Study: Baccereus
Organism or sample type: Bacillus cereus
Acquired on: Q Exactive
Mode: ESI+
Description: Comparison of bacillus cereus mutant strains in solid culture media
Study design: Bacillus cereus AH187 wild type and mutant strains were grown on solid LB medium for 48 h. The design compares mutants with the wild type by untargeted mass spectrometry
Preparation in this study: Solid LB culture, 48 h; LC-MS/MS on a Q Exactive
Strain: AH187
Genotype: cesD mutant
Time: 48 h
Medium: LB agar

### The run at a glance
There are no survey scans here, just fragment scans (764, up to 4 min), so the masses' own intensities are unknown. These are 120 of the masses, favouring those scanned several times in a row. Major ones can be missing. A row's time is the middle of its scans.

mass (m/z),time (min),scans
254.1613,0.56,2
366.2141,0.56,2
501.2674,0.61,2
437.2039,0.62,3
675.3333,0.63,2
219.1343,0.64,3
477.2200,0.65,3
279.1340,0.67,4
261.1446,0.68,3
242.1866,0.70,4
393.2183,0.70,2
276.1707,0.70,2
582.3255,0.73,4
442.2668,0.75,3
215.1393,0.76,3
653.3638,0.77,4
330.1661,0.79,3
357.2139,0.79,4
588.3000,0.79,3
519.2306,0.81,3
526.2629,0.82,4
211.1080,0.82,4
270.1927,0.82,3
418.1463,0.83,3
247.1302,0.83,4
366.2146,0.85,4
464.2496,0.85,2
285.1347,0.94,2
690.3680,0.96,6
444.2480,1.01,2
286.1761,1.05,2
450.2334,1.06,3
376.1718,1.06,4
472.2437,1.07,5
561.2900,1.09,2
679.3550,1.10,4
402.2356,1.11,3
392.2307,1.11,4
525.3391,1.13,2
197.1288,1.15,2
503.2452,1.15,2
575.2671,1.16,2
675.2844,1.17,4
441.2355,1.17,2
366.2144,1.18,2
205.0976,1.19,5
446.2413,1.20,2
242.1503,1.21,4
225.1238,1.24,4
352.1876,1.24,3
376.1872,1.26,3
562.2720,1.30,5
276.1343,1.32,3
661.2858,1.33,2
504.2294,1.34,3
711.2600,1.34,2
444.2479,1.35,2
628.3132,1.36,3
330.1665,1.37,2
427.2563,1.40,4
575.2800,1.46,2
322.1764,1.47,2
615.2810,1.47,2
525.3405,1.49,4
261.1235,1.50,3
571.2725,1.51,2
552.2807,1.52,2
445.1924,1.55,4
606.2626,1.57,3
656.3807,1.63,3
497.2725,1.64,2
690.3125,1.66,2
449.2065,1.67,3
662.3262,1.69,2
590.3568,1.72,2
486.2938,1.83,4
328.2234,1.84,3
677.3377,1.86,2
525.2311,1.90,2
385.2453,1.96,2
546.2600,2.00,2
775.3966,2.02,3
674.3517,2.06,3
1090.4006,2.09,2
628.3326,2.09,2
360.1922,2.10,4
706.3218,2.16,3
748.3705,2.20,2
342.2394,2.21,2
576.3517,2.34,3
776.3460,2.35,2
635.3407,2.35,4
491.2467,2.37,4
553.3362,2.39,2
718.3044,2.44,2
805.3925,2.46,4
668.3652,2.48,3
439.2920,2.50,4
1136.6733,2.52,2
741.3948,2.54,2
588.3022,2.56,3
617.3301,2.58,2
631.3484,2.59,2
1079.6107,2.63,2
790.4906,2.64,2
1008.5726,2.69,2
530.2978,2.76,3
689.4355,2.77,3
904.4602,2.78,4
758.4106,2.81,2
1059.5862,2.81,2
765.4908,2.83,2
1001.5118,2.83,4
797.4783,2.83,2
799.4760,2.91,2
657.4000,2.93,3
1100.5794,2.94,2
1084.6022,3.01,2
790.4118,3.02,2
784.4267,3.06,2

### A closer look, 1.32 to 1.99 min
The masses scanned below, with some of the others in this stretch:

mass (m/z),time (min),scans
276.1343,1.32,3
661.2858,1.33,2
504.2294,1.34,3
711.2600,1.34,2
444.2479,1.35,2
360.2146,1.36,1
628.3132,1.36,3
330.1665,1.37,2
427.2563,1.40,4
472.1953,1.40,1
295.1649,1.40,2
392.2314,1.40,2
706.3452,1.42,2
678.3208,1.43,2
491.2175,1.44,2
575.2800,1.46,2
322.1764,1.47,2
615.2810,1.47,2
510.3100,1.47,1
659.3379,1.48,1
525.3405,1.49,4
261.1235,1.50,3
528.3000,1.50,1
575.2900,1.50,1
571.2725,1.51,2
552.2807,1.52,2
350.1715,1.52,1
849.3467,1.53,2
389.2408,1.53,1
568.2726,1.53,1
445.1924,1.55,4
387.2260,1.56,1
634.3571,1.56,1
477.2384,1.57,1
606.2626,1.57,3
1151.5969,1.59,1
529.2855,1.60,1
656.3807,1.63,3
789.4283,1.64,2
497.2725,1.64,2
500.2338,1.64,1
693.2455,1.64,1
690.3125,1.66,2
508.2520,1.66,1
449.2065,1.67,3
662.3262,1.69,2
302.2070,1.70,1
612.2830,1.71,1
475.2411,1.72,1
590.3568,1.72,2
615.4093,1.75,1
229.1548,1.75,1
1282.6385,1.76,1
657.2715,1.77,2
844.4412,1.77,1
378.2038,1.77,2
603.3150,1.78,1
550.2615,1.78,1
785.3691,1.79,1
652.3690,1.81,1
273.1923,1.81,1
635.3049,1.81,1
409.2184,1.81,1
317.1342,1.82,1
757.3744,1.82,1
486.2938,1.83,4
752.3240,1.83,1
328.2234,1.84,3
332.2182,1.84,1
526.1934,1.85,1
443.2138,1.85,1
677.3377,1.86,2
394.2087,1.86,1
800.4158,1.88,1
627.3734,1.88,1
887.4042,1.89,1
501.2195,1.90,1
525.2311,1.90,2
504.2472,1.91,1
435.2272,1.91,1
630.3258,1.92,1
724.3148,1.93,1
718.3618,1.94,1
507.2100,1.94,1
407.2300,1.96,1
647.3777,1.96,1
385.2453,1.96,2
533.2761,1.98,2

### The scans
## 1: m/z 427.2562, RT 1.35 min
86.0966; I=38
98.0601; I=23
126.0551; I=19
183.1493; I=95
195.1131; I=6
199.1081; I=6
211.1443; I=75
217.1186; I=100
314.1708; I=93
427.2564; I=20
Likely formula C20H34N4O6 ([M+H]+, ion C20H35N4O6+). Class: Polypeptides.
Chance of each structure for C20H34N4O6 [M+H]+: CC(C)CC(N)C(=O)N1CCCC1C(=O)N1CCCC1C(=O)NC(C(=O)O)C(C)O (in silico) 0.12; CCC(C)C(N)C(=O)N1CCCC1C(=O)N1CCCC1C(=O)NC(C(=O)O)C(C)O (in silico) 0.08; not listed 0.80
Peak assignments: 86.0966 C5H12N+; 98.0601 C5H8NO+; 126.0551 C6H8NO2+; 183.1493 C10H19N2O+; 195.1131 C10H15N2O2+; 199.1081 C9H15N2O3+; 211.1443 C11H19N2O2+; 217.1186 C9H17N2O4+; 314.1708 C14H24N3O5+; 427.2564 precursor

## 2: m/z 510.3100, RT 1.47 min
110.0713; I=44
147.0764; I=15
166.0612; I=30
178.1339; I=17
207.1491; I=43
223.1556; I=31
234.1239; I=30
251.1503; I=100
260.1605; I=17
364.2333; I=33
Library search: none. Formula: undetermined. By mass alone: 147.0764 C5H11N2O3+, 110.0713 C5H8N3+.

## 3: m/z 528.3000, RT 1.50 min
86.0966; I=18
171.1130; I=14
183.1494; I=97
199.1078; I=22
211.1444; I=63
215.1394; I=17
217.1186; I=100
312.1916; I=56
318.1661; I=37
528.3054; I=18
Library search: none. Formula: undetermined. By mass alone: 171.1130 C8H15N2O2+, 86.0966 C5H12N+.

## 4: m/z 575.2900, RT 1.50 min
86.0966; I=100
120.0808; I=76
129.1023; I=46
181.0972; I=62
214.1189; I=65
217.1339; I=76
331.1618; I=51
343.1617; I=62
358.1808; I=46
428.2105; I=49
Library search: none. Tentative formulas, best first: C29H43N4O6S+, score 0.12. By mass alone: 129.1023 C6H13N2O+, 120.0808 C8H10N+, 86.0966 C5H12N+.

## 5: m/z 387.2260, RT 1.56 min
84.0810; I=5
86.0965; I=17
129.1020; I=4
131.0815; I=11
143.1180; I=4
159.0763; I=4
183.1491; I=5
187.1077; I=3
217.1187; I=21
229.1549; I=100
Likely formula C17H30N4O6 ([M+H]+, ion C17H31N4O6+).
Peak assignments: 84.0810 C5H10N+; 86.0965 C5H12N+; 129.1020 C6H13N2O+; 131.0815 C5H11N2O2+; 143.1180 C7H15N2O+; 159.0763 C6H11N2O3+; 183.1491 C10H19N2O+; 217.1187 C9H17N2O4+; 229.1549 C11H21N2O3+

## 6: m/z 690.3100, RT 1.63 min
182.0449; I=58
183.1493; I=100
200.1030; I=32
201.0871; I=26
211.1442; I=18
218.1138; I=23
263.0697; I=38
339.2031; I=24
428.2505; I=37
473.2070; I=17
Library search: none. Formula: undetermined.

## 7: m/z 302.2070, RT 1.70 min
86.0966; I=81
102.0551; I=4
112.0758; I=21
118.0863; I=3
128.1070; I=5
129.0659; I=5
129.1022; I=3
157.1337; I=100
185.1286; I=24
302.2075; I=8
Tentatively Ala-Ile-Val, CCC(C)C(NC(=O)C(C)N)C(=O)NC(C(=O)O)C(C)C or a related isomer (C14H27N3O4, [M+H]+).
Peak assignments: 86.0966 C5H12N+; 112.0758 C6H10NO+; 128.1070 C7H14NO+; 129.0659 C5H9N2O2+; 157.1337 C8H17N2O+; 185.1286 C9H17N2O2+; 302.2075 precursor

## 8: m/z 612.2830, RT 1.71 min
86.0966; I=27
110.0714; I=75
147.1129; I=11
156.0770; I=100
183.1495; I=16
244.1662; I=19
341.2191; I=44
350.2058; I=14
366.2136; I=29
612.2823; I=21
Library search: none. Formula: undetermined. By mass alone: 156.0770 C6H10N3O2+, 147.1129 C6H15N2O2+, 110.0714 C5H8N3+, 86.0966 C5H12N+.

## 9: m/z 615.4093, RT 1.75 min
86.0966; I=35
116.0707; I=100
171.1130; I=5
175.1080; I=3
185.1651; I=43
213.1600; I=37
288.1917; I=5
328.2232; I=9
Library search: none. Formula: undetermined. By mass alone: 171.1130 C8H15N2O2+, 116.0707 C5H10NO2+, 86.0966 C5H12N+.

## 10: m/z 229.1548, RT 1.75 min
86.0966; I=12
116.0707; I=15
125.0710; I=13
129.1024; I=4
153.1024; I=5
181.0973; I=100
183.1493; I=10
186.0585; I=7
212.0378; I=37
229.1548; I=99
Likely formula C11H20N2O3 ([M+H]+, ion C11H21N2O3+). Class: Carboxylic acids and derivatives.
Peak assignments: 86.0966 C5H12N+; 116.0707 C5H10NO2+; 125.0710 C6H9N2O+; 153.1024 C8H13N2O+ (C3H8O2 lost); 181.0973 C9H13N2O2+; 183.1493 C10H19N2O+ (CH2O2 lost); 229.1548 precursor

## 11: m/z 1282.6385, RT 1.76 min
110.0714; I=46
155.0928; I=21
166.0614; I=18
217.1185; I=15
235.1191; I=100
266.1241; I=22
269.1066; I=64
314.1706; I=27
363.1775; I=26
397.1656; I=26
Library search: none. Formula: undetermined. By mass alone: 155.0928 C6H11N4O+, 110.0714 C5H8N3+.

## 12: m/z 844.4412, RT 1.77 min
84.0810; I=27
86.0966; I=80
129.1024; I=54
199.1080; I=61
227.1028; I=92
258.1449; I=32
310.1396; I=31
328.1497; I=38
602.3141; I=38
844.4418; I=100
Likely formula C36H61N9O14 ([M+H]+, ion C36H62N9O14+). Class: Carboxylic acids and derivatives.
Peak assignments: 84.0810 C5H10N+; 86.0966 C5H12N+; 129.1024 C6H13N2O+; 199.1080 C9H15N2O3+; 227.1028 C10H15N2O4+; 258.1449 C11H20N3O4+; 310.1396 C14H20N3O5+; 328.1497 C14H22N3O6+; 844.4418 precursor

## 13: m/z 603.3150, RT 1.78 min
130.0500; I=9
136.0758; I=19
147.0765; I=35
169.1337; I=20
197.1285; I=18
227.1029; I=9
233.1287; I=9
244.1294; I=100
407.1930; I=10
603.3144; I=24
Likely CC(C)C(N)C(=O)N1CCCC1C(=O)NC(Cc1ccc(O)cc1)C(=O)N1CCCC1C(=O)NC(CCC(N)=O)C(=O)O or a close isomer (C29H42N6O8, [M+H]+).
Peak assignments: 130.0500 C5H8NO3+; 136.0758 C8H10NO+; 147.0765 C5H11N2O3+; 169.1337 C9H17N2O+; 197.1285 C10H17N2O2+; 227.1029 C10H15N2O4+; 233.1287 C13H17N2O2+; 244.1294 C10H18N3O4+; 407.1930 C19H27N4O6+; 603.3144 precursor

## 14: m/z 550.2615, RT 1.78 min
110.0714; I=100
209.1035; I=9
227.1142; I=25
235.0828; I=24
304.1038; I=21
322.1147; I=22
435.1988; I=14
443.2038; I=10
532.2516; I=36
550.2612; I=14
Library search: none. Formula: undetermined. Neutral losses: H2O to 532.2516. By mass alone: 110.0714 C5H8N3+.

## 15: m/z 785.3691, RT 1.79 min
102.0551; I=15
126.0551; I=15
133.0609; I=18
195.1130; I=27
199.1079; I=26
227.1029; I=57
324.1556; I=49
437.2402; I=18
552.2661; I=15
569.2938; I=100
Likely formula C33H52N8O14 ([M+H]+, ion C33H53N8O14+).
Peak assignments: 102.0551 C4H8NO2+; 126.0551 C6H8NO2+; 133.0609 C4H9N2O3+; 195.1130 C10H15N2O2+; 199.1079 C9H15N2O3+; 227.1029 C10H15N2O4+; 324.1556 C15H22N3O5+; 569.2938 C25H41N6O9+

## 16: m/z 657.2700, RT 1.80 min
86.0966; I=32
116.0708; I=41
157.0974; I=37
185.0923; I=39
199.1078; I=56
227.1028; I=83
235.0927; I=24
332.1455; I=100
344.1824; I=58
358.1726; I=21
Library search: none. Formula: undetermined. By mass alone: 157.0974 C7H13N2O2+, 116.0708 C5H10NO2+, 86.0966 C5H12N+.

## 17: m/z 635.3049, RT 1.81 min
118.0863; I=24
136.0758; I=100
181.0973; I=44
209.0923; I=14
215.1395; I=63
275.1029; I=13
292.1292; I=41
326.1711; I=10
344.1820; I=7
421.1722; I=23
Likely formula C29H42N6O10 ([M+H]+, ion C29H43N6O10+). Class: Carboxylic acids and derivatives.
Chance of each structure for C29H42N6O10 [M+H]+: CC(C)C(NC(=O)C1CCCN1C(=O)C(CCC(=O)O)NC(=O)C(CCC(N)=O)NC(=O)C(N)Cc1ccc(O)cc1)C(=O)O (in silico) 0.23; not listed 0.77
Peak assignments: 118.0863 C5H12NO2+; 136.0758 C8H10NO+; 181.0973 C9H13N2O2+; 209.0923 C10H13N2O3+; 215.1395 C10H19N2O3+; 275.1029 C14H15N2O4+; 292.1292 C14H18N3O4+; 326.1711 C15H24N3O5+; 344.1820 C15H26N3O6+; 421.1722 C19H25N4O7+

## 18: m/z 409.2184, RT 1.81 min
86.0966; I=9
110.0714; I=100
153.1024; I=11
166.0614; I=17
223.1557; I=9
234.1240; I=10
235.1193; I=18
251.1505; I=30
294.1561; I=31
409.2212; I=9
Likely formula C18H28N6O5 ([M+H]+, ion C18H29N6O5+).
Chance of each structure for C18H28N6O5 [M+H]+: CC(C)CC(NC(N)=O)C(=O)NC(Cc1cnc[nH]1)C(=O)N1CCCC1C(=O)O (in silico) 0.13; not listed 0.87
Peak assignments: 86.0966 C5H12N+; 110.0714 C5H8N3+; 153.1024 C8H13N2O+; 166.0614 C7H8N3O2+; 223.1557 C11H19N4O+; 234.1240 C12H16N3O2+; 235.1193 C11H15N4O2+; 251.1505 C12H19N4O2+; 294.1561 C13H20N5O3+; 409.2212 precursor

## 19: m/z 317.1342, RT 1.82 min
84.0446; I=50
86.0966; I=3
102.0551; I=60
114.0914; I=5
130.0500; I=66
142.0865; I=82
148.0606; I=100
Likely formula C13H20N2O7 ([M+H]+, ion C13H21N2O7+). Class: Carboxylic acids and derivatives.
Chance of each structure for C13H20N2O7 [M+H]+: CC(=O)C(=O)NC(C(=O)NC(CCC(=O)O)C(=O)O)C(C)C (in silico) 0.12; not listed 0.88
Peak assignments: 84.0446 C4H6NO+; 102.0551 C4H8NO2+; 114.0914 C6H12NO+; 130.0500 C5H8NO3+; 142.0865 C7H12NO2+; 148.0606 C5H10NO4+

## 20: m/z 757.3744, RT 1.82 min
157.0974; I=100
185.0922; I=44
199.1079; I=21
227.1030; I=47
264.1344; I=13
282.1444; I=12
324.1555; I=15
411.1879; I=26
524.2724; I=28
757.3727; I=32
Likely formula C32H52N8O13 ([M+H]+, ion C32H53N8O13+).
Peak assignments: 157.0974 C7H13N2O2+; 185.0922 C8H13N2O3+; 199.1079 C9H15N2O3+; 227.1030 C10H15N2O4+; 264.1344 C13H18N3O3+; 282.1444 C13H20N3O4+; 324.1555 C15H22N3O5+; 524.2724 C24H38N5O8+; 757.3727 precursor

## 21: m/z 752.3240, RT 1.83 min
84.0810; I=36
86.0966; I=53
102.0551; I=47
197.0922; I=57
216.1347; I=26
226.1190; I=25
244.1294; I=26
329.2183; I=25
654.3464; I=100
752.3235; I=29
Ion formula probably C29H51N7O14P+.
Peak assignments: 84.0810 C5H10N+; 86.0966 C5H12N+; 102.0551 C4H8NO2+; 197.0922 C9H13N2O3+; 216.1347 C9H18N3O3+; 226.1190 C10H16N3O3+; 244.1294 C10H18N3O4+; 329.2183 C15H29N4O4+; 654.3464 C29H48N7O10+ (H3PO4 lost); 752.3235 precursor

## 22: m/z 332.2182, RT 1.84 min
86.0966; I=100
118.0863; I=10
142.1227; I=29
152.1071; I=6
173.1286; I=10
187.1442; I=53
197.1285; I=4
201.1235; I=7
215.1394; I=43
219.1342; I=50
Tentatively Ile-Thr-Val, CCC(C)C(N)C(=O)NC(C(=O)NC(C(=O)O)C(C)C)C(C)O or a related isomer (C15H29N3O5, [M+H]+). Class: Polypeptides.
Chance of each structure for C15H29N3O5 [M+H]+: Ile-Thr-Val, CCC(C)C(N)C(=O)NC(C(=O)NC(C(=O)O)C(C)C)C(C)O 0.41; Leu-Thr-Val, CC(C)CC(N)C(=O)NC(C(=O)NC(C(=O)O)C(C)C)C(C)O 0.07; not listed 0.52
Peak assignments: 86.0966 C5H12N+; 118.0863 C5H12NO2+; 142.1227 C8H16NO+; 152.1071 C9H14NO+; 173.1286 C8H17N2O2+; 187.1442 C9H19N2O2+; 197.1285 C10H17N2O2+; 201.1235 C9H17N2O3+; 215.1394 C10H19N2O3+; 219.1342 C9H19N2O4+

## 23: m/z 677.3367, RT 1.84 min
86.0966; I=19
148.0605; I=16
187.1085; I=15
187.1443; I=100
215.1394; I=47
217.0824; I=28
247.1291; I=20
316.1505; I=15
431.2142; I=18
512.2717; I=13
Likely formula C28H48N6O13 ([M+H]+, ion C28H49N6O13+). Class: Carboxylic acids and derivatives.
Peak assignments: 86.0966 C5H12N+; 148.0605 C5H10NO4+; 187.1085 C8H15N2O3+; 187.1443 C9H19N2O2+; 215.1394 C10H19N2O3+; 217.0824 C8H13N2O5+; 247.1291 C10H19N2O5+; 316.1505 C13H22N3O6+; 431.2142 C18H31N4O8+

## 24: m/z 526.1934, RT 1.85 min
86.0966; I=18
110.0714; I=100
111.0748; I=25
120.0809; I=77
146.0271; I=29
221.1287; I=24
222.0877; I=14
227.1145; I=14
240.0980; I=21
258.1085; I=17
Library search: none. Formula: undetermined. By mass alone: 120.0809 C8H10N+, 110.0714 C5H8N3+, 86.0966 C5H12N+.

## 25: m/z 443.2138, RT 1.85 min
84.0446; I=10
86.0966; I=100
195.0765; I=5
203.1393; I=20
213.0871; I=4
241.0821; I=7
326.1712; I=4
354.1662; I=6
Ion formula probably C19H31N4O8+.
Peak assignments: 84.0446 C4H6NO+; 86.0966 C5H12N+; 195.0765 C9H11N2O3+; 203.1393 C9H19N2O3+; 213.0871 C9H13N2O4+; 241.0821 C10H13N2O5+; 354.1662 C16H24N3O6+ (C3H7NO2 lost)

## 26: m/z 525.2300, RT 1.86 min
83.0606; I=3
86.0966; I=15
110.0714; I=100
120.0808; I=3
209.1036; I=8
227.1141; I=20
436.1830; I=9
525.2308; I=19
Likely formula C22H32N6O9 ([M+H]+, ion C22H33N6O9+). Class: Polypeptides.
Peak assignments: 86.0966 C5H12N+; 110.0714 C5H8N3+; 209.1036 C9H13N4O2+; 227.1141 C9H15N4O3+; 436.1830 C19H26N5O7+ (C3H7NO2 lost); 525.2308 precursor

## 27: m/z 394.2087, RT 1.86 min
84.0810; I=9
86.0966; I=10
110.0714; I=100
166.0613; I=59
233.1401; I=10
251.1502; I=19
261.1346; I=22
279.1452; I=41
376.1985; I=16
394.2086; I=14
Likely formula C18H27N5O5 ([M+H]+, ion C18H28N5O5+). Class: Carboxylic acids and derivatives.
Chance of each structure for C18H27N5O5 [M+H]+: CC(C)CC(NC(=O)C(Cc1cnc[nH]1)NC=O)C(=O)N1CCCC1C(=O)O (in silico) 0.07; CCC(C)C(NC=O)C(=O)NC(Cc1cnc[nH]1)C(=O)N1CCCC1C(=O)O (in silico) 0.03; not listed 0.90
Peak assignments: 84.0810 C5H10N+; 86.0966 C5H12N+; 110.0714 C5H8N3+; 166.0613 C7H8N3O2+; 233.1401 C12H17N4O+; 251.1502 C12H19N4O2+; 261.1346 C13H17N4O2+; 279.1452 C13H19N4O3+; 376.1985 C18H26N5O4+ (H2O lost); 394.2086 precursor

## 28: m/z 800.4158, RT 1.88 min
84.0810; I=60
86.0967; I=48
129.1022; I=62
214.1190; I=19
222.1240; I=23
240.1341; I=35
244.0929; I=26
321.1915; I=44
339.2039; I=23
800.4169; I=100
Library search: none. Formula: undetermined. By mass alone: 129.1022 C6H13N2O+, 86.0967 C5H12N+, 84.0810 C5H10N+.

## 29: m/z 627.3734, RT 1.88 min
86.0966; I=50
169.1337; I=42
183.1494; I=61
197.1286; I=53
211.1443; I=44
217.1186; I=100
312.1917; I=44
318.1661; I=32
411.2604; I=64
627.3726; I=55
Tentatively CCC(C)C(NC(=O)C1CCCN1C(=O)C(N)C(C)C)C(=O)NC(C(=O)N1CCCC1C(=O)NC(C(=O)O)C(C)O)C(C)O or a related isomer (C29H50N6O9, [M+H]+). Class: Polypeptides.
Chance of each structure for C29H50N6O9 [M+H]+: CCC(C)C(NC(=O)C1CCCN1C(=O)C(N)C(C)C)C(=O)NC(C(=O)N1CCCC1C(=O)NC(C(=O)O)C(C)O)C(C)O 0.26; CC(C)CC(NC(=O)C1CCCN1C(=O)C(N)C(C)C)C(=O)NC(C(=O)N1CCCC1C(=O)NC(C(=O)O)C(C)O)C(C)O (in silico) 0.06; not listed 0.68
Peak assignments: 86.0966 C5H12N+; 169.1337 C9H17N2O+; 183.1494 C10H19N2O+; 197.1286 C10H17N2O2+; 211.1443 C11H19N2O2+; 217.1186 C9H17N2O4+; 312.1917 C15H26N3O4+; 318.1661 C13H24N3O6+; 627.3726 precursor

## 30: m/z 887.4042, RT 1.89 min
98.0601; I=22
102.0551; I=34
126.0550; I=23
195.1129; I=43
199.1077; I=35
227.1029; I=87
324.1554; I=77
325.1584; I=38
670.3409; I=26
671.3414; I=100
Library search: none. Formula: undetermined. By mass alone: 126.0550 C6H8NO2+, 102.0551 C4H8NO2+, 98.0601 C5H8NO+.

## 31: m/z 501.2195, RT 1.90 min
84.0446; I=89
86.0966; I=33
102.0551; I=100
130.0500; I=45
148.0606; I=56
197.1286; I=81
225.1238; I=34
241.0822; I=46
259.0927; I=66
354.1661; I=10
Likely formula C21H32N4O10 ([M+H]+, ion C21H33N4O10+).
Chance of each structure for C21H32N4O10 [M+H]+: CC(C)CC(NC(=O)C1CCC(=O)N1)C(=O)NC(CCC(=O)O)C(=O)NC(CCC(=O)O)C(=O)O (in silico) 0.13; CCC(C)C(NC(=O)C1CCC(=O)N1)C(=O)NC(CCC(=O)O)C(=O)NC(CCC(=O)O)C(=O)O (in silico) 0.05; not listed 0.82
Peak assignments: 84.0446 C4H6NO+; 86.0966 C5H12N+; 102.0551 C4H8NO2+; 130.0500 C5H8NO3+; 148.0606 C5H10NO4+; 197.1286 C10H17N2O2+; 225.1238 C11H17N2O3+; 241.0822 C10H13N2O5+; 259.0927 C10H15N2O6+; 354.1661 C16H24N3O6+

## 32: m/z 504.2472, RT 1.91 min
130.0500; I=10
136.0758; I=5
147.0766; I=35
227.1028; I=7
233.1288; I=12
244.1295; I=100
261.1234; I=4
Composition C24H34N5O7+; not identified further. Class: Polypeptides.
Peak assignments: 130.0500 C5H8NO3+; 136.0758 C8H10NO+; 147.0766 C5H11N2O3+; 227.1028 C10H15N2O4+; 233.1288 C13H17N2O2+; 244.1295 C10H18N3O4+; 261.1234 C14H17N2O3+

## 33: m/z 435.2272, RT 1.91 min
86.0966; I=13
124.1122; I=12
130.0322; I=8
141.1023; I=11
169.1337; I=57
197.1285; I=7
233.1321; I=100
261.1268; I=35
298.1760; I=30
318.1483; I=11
Likely formula C18H34N4O6S ([M+H]+, ion C18H35N4O6S+).
Peak assignments: 86.0966 C5H12N+; 124.1122 C8H14N+; 130.0322 C5H8NOS+; 141.1023 C7H13N2O+; 169.1337 C9H17N2O+; 197.1285 C10H17N2O2+; 261.1268 C11H21N2O3S+; 298.1760 C14H24N3O4+; 318.1483 C13H24N3O4S+

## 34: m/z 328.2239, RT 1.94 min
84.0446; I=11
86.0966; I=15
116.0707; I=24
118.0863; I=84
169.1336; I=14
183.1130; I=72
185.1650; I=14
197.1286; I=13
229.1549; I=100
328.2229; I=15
Likely formula C16H29N3O4 ([M+H]+, ion C16H30N3O4+).
Chance of each structure for C16H29N3O4 [M+H]+: CCC(C)C(NC(=O)C1CCCN1C(=O)C(N)C(C)C)C(=O)O 0.29; Diprotin B, CC(C)CC(NC(=O)C1CCCN1C(=O)C(N)C(C)C)C(=O)O 0.26; Ile-Pro-Val, CCC(C)C(N)C(=O)N1CCCC1C(=O)NC(C(=O)O)C(C)C 0.05; not listed 0.40
Peak assignments: 84.0446 C4H6NO+; 86.0966 C5H12N+; 116.0707 C5H10NO2+; 118.0863 C5H12NO2+; 169.1336 C9H17N2O+; 183.1130 C9H15N2O2+; 185.1650 C10H21N2O+; 197.1286 C10H17N2O2+; 229.1549 C11H21N2O3+ (C5H9NO lost); 328.2229 precursor

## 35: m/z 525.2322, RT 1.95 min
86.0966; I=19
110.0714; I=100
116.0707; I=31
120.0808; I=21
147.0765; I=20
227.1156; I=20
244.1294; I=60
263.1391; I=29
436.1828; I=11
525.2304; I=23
Ion formula probably C22H33N6O9+. A better scan would help confirm this.
Peak assignments: 86.0966 C5H12N+; 110.0714 C5H8N3+; 116.0707 C5H10NO2+; 120.0808 C8H10N+; 147.0765 C5H11N2O3+; 227.1156 C11H17NO4+•; 244.1294 C10H18N3O4+; 263.1391 C14H19N2O3+; 436.1828 C19H26N5O7+ (C3H7NO2 lost); 525.2304 precursor

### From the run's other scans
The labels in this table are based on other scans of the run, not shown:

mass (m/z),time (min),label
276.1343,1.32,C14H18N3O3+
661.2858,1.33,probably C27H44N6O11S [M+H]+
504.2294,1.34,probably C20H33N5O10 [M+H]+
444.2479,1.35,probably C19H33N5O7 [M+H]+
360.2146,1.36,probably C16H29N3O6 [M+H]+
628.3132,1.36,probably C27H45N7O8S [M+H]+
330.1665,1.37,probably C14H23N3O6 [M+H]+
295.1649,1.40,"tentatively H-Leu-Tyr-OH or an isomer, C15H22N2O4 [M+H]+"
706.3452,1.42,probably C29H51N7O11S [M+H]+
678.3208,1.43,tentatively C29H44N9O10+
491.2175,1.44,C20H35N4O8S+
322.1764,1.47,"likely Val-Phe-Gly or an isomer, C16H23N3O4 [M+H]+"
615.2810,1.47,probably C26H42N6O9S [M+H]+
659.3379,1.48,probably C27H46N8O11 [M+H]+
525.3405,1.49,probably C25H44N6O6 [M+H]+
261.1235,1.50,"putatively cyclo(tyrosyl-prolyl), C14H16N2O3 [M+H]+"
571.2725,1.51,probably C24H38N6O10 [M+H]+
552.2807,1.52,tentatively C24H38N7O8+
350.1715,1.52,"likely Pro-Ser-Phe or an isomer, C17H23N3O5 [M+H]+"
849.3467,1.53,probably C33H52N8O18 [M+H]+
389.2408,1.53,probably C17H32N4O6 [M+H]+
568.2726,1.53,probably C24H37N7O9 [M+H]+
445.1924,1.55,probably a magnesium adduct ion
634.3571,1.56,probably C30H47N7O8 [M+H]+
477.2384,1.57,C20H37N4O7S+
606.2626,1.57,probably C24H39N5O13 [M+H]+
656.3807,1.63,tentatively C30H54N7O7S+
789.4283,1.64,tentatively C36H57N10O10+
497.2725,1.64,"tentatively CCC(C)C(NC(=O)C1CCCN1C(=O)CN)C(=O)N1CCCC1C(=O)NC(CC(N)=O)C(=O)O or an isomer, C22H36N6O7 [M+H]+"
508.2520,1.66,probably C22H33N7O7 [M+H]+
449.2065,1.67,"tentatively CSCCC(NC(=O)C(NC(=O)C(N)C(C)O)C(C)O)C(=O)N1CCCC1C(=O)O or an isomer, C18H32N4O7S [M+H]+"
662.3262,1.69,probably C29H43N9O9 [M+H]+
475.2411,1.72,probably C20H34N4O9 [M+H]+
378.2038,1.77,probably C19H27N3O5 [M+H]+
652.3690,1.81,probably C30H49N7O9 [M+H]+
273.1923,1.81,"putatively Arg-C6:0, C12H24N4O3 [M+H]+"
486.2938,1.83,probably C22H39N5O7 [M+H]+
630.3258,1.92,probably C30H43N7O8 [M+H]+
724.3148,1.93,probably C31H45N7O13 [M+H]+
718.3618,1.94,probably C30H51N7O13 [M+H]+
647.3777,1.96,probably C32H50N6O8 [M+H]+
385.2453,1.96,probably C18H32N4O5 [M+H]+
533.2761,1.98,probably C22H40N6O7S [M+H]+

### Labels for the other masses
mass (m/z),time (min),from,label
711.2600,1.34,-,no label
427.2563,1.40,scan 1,probably C20H34N4O6 [M+H]+
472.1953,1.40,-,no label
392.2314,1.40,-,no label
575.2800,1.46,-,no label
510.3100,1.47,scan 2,no label
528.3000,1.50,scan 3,no label
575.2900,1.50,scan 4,no label
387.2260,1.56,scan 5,probably C17H30N4O6 [M+H]+
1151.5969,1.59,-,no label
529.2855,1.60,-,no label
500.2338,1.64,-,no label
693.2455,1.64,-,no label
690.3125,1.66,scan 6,no label
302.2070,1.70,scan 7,"tentatively Ala-Ile-Val or an isomer, C14H27N3O4 [M+H]+"
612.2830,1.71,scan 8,no label
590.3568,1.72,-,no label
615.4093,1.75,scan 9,no label
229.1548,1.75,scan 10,probably C11H20N2O3 [M+H]+
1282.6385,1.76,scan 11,no label
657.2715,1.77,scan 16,no label
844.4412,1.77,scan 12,probably C36H61N9O14 [M+H]+
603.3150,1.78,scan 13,"likely CC(C)C(N)C(=O)N1CCCC1C(=O)NC(Cc1ccc(O)cc1)C(=O)N1CCCC1C(=O)NC(CCC(N)=O)C(=O)O or an isomer, C29H42N6O8 [M+H]+"
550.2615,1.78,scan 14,no label
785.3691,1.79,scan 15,probably C33H52N8O14 [M+H]+
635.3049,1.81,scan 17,probably C29H42N6O10 [M+H]+
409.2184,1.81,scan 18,probably C18H28N6O5 [M+H]+
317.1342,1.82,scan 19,probably C13H20N2O7 [M+H]+
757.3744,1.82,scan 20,probably C32H52N8O13 [M+H]+
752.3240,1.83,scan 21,tentatively C29H51N7O14P+
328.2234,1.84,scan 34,probably C16H29N3O4 [M+H]+
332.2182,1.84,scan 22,"tentatively Ile-Thr-Val or an isomer, C15H29N3O5 [M+H]+"
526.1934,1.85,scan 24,no label
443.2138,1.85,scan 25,tentatively C19H31N4O8+
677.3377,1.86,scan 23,probably C28H48N6O13 [M+H]+
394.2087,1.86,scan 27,probably C18H27N5O5 [M+H]+
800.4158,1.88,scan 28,no label
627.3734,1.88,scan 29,"tentatively CCC(C)C(NC(=O)C1CCCN1C(=O)C(N)C(C)C)C(=O)NC(C(=O)N1CCCC1C(=O)NC(C(=O)O)C(C)O)C(C)O or an isomer, C29H50N6O9 [M+H]+"
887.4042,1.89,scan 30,no label
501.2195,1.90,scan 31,probably C21H32N4O10 [M+H]+
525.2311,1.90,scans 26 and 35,probably C22H32N6O9 [M+H]+
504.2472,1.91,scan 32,C24H34N5O7+
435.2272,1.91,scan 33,probably C18H34N4O6S [M+H]+
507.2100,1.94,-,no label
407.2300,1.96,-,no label